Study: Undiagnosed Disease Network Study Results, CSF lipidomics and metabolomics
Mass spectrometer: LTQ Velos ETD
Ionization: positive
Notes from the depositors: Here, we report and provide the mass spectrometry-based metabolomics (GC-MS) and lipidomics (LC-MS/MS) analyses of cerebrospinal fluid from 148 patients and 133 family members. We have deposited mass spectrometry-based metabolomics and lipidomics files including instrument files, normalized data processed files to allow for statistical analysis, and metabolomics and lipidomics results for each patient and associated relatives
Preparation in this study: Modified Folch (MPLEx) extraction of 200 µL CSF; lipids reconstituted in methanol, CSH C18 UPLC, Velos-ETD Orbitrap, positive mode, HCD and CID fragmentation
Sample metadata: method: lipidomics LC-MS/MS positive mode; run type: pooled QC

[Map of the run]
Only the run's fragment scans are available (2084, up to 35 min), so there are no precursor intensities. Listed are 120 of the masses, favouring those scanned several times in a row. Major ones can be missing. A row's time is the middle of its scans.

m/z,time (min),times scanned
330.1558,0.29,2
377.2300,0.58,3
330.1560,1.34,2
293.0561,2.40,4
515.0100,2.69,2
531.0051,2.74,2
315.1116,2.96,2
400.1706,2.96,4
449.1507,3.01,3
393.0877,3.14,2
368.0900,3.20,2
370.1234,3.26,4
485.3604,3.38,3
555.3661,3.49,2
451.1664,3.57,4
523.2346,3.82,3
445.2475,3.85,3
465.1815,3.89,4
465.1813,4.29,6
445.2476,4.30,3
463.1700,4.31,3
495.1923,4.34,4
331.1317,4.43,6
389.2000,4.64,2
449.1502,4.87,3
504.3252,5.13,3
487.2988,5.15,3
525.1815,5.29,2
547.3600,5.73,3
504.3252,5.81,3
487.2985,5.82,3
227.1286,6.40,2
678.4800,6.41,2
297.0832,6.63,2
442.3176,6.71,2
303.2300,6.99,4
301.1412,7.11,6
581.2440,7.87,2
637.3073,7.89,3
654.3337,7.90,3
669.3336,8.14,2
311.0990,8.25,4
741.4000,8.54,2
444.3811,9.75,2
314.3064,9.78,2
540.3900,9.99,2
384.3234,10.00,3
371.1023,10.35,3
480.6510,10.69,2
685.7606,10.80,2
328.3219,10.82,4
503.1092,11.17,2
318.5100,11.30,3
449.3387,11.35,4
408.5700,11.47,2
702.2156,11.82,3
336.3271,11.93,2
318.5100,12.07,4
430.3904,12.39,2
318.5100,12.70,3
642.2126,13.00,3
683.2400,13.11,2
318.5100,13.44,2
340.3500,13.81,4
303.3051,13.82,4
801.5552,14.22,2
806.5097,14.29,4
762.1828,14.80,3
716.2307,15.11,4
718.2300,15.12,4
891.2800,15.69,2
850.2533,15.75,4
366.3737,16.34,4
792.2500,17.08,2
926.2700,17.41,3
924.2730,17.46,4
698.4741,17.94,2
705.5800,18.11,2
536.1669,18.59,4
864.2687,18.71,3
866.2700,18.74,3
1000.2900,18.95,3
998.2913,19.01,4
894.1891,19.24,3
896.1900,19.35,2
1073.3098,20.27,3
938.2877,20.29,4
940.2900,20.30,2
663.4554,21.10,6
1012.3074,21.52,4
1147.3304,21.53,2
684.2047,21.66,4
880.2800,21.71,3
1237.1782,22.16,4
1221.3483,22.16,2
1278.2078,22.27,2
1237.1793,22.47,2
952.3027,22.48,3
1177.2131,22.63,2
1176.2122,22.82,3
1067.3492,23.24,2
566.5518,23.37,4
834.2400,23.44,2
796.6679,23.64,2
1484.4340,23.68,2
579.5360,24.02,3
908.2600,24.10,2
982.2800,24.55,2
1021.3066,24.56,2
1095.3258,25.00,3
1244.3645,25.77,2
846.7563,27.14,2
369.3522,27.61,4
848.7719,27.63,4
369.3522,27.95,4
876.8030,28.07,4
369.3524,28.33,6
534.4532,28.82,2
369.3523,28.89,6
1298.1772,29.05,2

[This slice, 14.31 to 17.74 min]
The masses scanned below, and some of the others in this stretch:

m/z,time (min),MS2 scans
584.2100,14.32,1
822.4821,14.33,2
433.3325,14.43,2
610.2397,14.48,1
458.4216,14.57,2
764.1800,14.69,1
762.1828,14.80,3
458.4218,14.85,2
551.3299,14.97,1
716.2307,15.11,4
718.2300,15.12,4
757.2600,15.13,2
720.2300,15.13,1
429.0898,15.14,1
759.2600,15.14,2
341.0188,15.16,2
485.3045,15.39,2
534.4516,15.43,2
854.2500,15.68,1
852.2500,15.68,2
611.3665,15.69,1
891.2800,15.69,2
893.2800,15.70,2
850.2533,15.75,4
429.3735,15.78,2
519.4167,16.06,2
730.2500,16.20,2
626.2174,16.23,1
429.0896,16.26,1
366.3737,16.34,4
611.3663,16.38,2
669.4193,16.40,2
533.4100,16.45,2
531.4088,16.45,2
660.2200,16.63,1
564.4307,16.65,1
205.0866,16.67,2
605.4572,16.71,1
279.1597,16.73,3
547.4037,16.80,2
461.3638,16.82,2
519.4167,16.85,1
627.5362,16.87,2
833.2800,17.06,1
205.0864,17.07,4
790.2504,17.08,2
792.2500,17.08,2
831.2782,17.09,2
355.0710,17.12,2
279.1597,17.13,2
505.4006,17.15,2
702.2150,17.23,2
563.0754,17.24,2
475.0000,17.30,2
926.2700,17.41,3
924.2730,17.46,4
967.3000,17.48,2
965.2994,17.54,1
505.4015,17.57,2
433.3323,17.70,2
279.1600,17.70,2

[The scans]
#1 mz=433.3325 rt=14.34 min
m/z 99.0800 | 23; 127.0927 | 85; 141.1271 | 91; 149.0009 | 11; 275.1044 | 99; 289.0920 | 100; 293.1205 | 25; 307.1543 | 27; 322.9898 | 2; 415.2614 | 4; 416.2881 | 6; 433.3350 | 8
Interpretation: Best ion formula, uncertain: C27H45O4+. This scan alone may not settle the call. Some main peaks are unassigned, so the spectrum may be mixed.

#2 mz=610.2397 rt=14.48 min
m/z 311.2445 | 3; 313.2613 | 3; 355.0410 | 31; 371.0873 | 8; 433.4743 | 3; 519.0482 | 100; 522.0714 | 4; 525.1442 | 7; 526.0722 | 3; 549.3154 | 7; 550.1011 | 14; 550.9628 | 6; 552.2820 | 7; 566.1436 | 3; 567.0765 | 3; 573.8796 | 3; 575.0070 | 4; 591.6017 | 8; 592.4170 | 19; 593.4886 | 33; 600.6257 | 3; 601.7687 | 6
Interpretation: Likely siloxane background ion. This scan alone may not settle the call.

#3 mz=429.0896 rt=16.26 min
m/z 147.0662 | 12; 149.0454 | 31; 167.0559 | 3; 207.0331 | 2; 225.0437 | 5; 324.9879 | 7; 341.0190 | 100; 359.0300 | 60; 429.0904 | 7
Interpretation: Likely siloxane background ion.

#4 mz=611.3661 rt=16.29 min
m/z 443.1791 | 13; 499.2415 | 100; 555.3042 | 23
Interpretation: Best ion formula, uncertain: C40H52O3P+. Likely class: Benzene and substituted derivatives.
Candidates for C40H51O3P [M+H]+, with the chance of each: CC(C)(C)c1ccc(OP(Oc2ccc(-c3ccccc3)cc2)Oc2ccc(C(C)(C)C)cc2C(C)(C)C)c(C(C)(C)C)c1 (in silico) (0.10); something else (0.90)
Peak assignments: 443.1791 C28H28O3P+; 499.2415 C32H36O3P+; 555.3042 C36H44O3P+ loss of C4H8

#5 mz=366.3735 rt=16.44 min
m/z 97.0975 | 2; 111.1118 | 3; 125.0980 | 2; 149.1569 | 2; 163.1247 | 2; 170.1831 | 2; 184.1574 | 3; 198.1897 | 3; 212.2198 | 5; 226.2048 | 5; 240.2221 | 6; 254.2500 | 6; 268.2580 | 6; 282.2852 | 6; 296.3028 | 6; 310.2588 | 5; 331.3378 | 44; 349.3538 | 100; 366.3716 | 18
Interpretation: Best ion formula, uncertain: C24H48NO+. Some main peaks are unassigned, so the spectrum may be mixed.

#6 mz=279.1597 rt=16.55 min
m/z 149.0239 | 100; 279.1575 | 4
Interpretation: C16H23O4+; most likely C16H22O4 as [M+H]+. No structure assigned. Likely class: Benzene and substituted derivatives.
Candidates for C16H22O4 [M+H]+, with the chance of each: Dibutyl phthalate, CCCCOC(=O)c1ccccc1C(=O)OCCCC (0.35); Diisobutyl phthalate, CC(C)COC(=O)c1ccccc1C(=O)OCC(C)C (0.07); Octyl hydrogen phthalate, CCCCCCCCOC(=O)c1ccccc1C(=O)O (0.06); something else (0.52)
Peak assignments: 149.0239 C8H5O3+; 279.1575 C16H23O4+ precursor

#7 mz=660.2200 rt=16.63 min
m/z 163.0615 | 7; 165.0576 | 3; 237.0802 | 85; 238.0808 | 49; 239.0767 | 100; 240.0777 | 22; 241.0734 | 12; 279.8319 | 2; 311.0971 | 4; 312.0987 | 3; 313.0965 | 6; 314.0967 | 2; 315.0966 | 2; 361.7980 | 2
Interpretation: Ranked ion formulas (unconfirmed): C34H34N3O11+ 0.09.

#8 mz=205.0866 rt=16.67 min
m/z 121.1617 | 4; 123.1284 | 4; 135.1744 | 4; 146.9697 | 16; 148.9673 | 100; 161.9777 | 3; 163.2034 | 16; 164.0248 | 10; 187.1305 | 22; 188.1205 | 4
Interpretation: Best ion formula, uncertain: C12H13O3+. This scan alone may not settle the call. Some main peaks are unassigned, so the spectrum may be mixed.

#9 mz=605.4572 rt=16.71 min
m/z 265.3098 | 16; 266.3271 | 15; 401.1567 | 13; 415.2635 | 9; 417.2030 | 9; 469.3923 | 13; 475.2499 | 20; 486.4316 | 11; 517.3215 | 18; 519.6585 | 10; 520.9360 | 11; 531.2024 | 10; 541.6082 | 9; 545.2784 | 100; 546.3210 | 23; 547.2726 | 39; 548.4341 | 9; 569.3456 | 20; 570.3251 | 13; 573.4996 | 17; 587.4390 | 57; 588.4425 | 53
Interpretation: Best ion formula, uncertain: C32H65N2O6S+. This ion alone may not settle the call.

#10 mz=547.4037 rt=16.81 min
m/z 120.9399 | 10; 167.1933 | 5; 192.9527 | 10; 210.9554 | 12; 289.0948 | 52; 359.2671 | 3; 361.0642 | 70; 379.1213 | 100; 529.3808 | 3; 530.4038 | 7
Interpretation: Best ion formula, uncertain: C30H59O6S+. This scan alone may not settle the call. Some main peaks are unassigned, so the spectrum may be mixed.

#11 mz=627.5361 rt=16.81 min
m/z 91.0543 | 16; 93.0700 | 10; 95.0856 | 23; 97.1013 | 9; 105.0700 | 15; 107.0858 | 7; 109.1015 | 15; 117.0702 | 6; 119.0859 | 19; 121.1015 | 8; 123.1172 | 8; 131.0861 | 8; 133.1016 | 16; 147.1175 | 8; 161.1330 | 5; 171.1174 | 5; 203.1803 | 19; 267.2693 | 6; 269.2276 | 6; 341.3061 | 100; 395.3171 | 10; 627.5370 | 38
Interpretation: Best ion formula, uncertain: C41H71O4+.
Peak assignments: 91.0543 C7H7+; 93.0700 C7H9+; 95.0856 C7H11+; 97.1013 C7H13+; 105.0700 C8H9+; 107.0858 C8H11+; 109.1015 C8H13+; 117.0702 C9H9+; 119.0859 C9H11+; 121.1015 C9H13+; 123.1172 C9H15+; 131.0861 C10H11+; 133.1016 C10H13+; 147.1175 C11H15+; 161.1330 C12H17+; 171.1174 C13H15+; 203.1803 C15H23+; 267.2693 C18H35O+; 269.2276 C20H29+; 341.3061 C21H41O3+; 395.3171 C24H43O4+; 627.5370 C41H71O4+ precursor

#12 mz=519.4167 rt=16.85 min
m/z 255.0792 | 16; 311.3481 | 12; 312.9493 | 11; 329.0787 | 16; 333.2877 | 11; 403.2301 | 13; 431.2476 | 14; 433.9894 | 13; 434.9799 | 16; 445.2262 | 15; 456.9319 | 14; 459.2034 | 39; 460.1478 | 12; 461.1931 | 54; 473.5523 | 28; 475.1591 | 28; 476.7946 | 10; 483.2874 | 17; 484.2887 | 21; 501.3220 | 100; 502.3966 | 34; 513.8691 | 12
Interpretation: Best ion formula, uncertain: C31H55N2O4+. This scan alone may not settle the call.

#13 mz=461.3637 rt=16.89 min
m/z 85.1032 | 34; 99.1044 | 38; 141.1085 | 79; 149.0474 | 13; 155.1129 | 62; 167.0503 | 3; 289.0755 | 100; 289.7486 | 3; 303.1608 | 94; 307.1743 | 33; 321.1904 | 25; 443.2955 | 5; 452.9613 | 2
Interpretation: Best ion formula, uncertain: C29H49O4+. This scan alone may not settle the call. Some main peaks are unassigned, so the spectrum may be mixed.

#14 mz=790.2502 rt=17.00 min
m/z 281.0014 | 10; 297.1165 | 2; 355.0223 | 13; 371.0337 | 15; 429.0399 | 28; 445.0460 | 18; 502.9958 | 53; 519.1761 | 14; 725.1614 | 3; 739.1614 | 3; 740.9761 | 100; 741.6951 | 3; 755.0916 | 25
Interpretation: Likely siloxane background ion. This scan alone may not settle the call.

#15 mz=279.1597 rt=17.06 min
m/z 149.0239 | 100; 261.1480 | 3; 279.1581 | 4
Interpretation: C16H23O4+; most likely C16H22O4 as [M+H]+. No structure assigned. Likely class: Benzene and substituted derivatives.
Candidates for C16H22O4 [M+H]+, with the chance of each: Dibutyl phthalate, CCCCOC(=O)c1ccccc1C(=O)OCCCC (0.30); Octyl hydrogen phthalate, CCCCCCCCOC(=O)c1ccccc1C(=O)O (0.05); Diisobutyl phthalate, CC(C)COC(=O)c1ccccc1C(=O)OCC(C)C (0.05); something else (0.60)
Peak assignments: 149.0239 C8H5O3+; 279.1581 C16H23O4+ precursor

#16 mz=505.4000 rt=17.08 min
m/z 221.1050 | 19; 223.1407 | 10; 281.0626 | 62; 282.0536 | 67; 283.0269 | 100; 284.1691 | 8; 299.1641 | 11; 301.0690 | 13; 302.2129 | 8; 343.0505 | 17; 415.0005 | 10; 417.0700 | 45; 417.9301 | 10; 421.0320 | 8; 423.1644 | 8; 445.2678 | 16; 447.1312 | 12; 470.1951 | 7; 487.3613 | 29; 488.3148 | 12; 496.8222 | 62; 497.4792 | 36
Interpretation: Best ion formula, uncertain: C30H53N2O4+. This scan alone may not settle the call. Some main peaks are unassigned, so the spectrum may be mixed.

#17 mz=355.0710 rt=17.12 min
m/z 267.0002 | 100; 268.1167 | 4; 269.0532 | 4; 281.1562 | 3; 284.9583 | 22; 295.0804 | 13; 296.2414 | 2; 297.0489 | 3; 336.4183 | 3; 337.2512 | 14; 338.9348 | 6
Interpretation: Likely siloxane background ion. This scan alone may not settle the call.

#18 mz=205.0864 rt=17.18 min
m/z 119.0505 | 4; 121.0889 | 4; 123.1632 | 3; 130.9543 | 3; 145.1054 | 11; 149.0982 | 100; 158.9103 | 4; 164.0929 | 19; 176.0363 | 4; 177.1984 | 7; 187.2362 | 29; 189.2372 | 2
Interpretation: The ion is C12H13O3+. This scan alone may not settle the call. Some main peaks are unassigned, so the spectrum may be mixed.

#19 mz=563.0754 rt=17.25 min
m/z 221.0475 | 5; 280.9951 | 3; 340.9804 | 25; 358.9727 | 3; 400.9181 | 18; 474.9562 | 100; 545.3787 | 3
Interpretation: Likely siloxane background ion. This scan alone may not settle the call.

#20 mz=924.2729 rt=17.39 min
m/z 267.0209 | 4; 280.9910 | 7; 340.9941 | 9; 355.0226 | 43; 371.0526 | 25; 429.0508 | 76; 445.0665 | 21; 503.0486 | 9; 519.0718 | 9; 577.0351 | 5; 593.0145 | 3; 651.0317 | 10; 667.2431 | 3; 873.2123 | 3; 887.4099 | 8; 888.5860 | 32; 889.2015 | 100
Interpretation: Likely siloxane background ion. This scan alone may not settle the call.

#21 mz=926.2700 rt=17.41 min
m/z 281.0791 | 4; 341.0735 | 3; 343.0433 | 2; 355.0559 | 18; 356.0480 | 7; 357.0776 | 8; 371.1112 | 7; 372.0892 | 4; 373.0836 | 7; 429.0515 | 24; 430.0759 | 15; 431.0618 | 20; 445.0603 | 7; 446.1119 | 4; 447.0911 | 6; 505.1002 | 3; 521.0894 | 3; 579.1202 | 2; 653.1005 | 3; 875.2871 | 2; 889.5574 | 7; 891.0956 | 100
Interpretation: Likely siloxane background ion. This scan alone may not settle the call.

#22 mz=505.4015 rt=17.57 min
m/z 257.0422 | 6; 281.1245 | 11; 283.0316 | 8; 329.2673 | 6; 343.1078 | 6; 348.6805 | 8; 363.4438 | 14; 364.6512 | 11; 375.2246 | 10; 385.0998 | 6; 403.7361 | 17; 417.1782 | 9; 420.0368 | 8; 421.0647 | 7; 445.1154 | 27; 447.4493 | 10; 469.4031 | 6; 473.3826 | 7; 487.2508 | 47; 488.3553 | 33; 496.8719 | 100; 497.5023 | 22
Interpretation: Best ion formula, uncertain: C30H53N2O4+. This scan alone may not settle the call.

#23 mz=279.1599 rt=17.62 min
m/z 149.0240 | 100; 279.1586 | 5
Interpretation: C16H23O4+; most likely C16H22O4 as [M+H]+. No structure assigned. Likely class: Benzene and substituted derivatives.
Candidates for C16H22O4 [M+H]+, with the chance of each: Dibutyl phthalate, CCCCOC(=O)c1ccccc1C(=O)OCCCC (0.35); Octyl hydrogen phthalate, CCCCCCCCOC(=O)c1ccccc1C(=O)O (0.06); Diisobutyl phthalate, CC(C)COC(=O)c1ccccc1C(=O)OCC(C)C (0.06); something else (0.53)
Peak assignments: 149.0240 C8H5O3+; 279.1586 C16H23O4+ precursor

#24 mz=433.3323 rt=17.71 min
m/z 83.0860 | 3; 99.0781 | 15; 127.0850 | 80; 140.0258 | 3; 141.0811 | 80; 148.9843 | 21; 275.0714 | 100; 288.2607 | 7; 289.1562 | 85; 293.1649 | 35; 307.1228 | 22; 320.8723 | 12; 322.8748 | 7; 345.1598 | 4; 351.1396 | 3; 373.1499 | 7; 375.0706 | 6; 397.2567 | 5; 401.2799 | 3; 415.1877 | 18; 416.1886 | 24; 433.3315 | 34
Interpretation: Best ion formula, uncertain: C27H45O4+. This scan alone may not settle the call. Some main peaks are unassigned, so the spectrum may be mixed.

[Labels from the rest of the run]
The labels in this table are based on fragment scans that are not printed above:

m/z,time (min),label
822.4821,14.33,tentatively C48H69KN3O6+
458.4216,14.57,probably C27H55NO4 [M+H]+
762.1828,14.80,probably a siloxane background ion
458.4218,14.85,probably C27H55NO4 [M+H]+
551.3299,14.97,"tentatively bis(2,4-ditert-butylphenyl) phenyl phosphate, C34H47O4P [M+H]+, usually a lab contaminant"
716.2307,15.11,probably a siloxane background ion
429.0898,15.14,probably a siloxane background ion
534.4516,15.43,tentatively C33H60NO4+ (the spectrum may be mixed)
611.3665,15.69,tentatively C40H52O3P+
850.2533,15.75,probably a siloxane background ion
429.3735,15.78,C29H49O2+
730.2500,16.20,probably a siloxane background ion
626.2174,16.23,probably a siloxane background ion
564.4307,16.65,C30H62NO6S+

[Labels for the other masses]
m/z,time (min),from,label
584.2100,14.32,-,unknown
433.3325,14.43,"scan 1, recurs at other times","tentatively C27H45O4+ (the spectrum may be mixed) (perhaps background, or a peak's tail)"
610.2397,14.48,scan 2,probably a siloxane background ion
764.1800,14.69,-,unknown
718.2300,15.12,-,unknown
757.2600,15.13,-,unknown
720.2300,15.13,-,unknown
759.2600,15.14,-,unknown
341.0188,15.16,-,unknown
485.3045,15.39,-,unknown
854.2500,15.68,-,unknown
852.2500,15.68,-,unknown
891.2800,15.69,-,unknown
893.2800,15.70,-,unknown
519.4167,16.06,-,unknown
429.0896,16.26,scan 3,probably a siloxane background ion
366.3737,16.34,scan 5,tentatively C24H48NO+ (the spectrum may be mixed)
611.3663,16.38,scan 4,tentatively C40H52O3P+
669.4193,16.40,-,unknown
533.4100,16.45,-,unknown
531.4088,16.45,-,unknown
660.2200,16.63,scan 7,unknown
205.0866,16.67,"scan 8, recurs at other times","tentatively C12H13O3+ (the spectrum may be mixed) (perhaps background, or a peak's tail)"
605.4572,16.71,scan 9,tentatively C32H65N2O6S+
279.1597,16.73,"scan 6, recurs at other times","probably C16H22O4 [M+H]+ (perhaps background, or a peak's tail)"
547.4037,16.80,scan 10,tentatively C30H59O6S+ (the spectrum may be mixed)
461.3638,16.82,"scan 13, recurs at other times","tentatively C29H49O4+ (the spectrum may be mixed) (perhaps background, or a peak's tail)"
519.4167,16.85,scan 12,tentatively C31H55N2O4+
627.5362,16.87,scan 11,tentatively C41H71O4+
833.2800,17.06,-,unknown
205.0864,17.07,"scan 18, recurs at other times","probably C12H13O3+ (the spectrum may be mixed) (perhaps background, or a peak's tail)"
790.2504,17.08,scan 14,probably a siloxane background ion
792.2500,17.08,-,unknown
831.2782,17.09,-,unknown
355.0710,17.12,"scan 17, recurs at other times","probably a siloxane background ion (perhaps background, or a peak's tail)"
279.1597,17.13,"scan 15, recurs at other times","probably C16H22O4 [M+H]+ (perhaps background, or a peak's tail)"
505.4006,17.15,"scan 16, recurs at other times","tentatively C30H53N2O4+ (the spectrum may be mixed) (perhaps background, or a peak's tail)"
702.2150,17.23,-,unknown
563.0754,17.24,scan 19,probably a siloxane background ion
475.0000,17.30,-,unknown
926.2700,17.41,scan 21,probably a siloxane background ion
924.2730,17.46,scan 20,probably a siloxane background ion
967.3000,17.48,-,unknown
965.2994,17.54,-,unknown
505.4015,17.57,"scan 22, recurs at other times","tentatively C30H53N2O4+ (perhaps background, or a peak's tail)"
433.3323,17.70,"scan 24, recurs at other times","tentatively C27H45O4+ (the spectrum may be mixed) (perhaps background, or a peak's tail)"
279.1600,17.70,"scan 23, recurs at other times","probably C16H22O4 [M+H]+ (perhaps background, or a peak's tail)"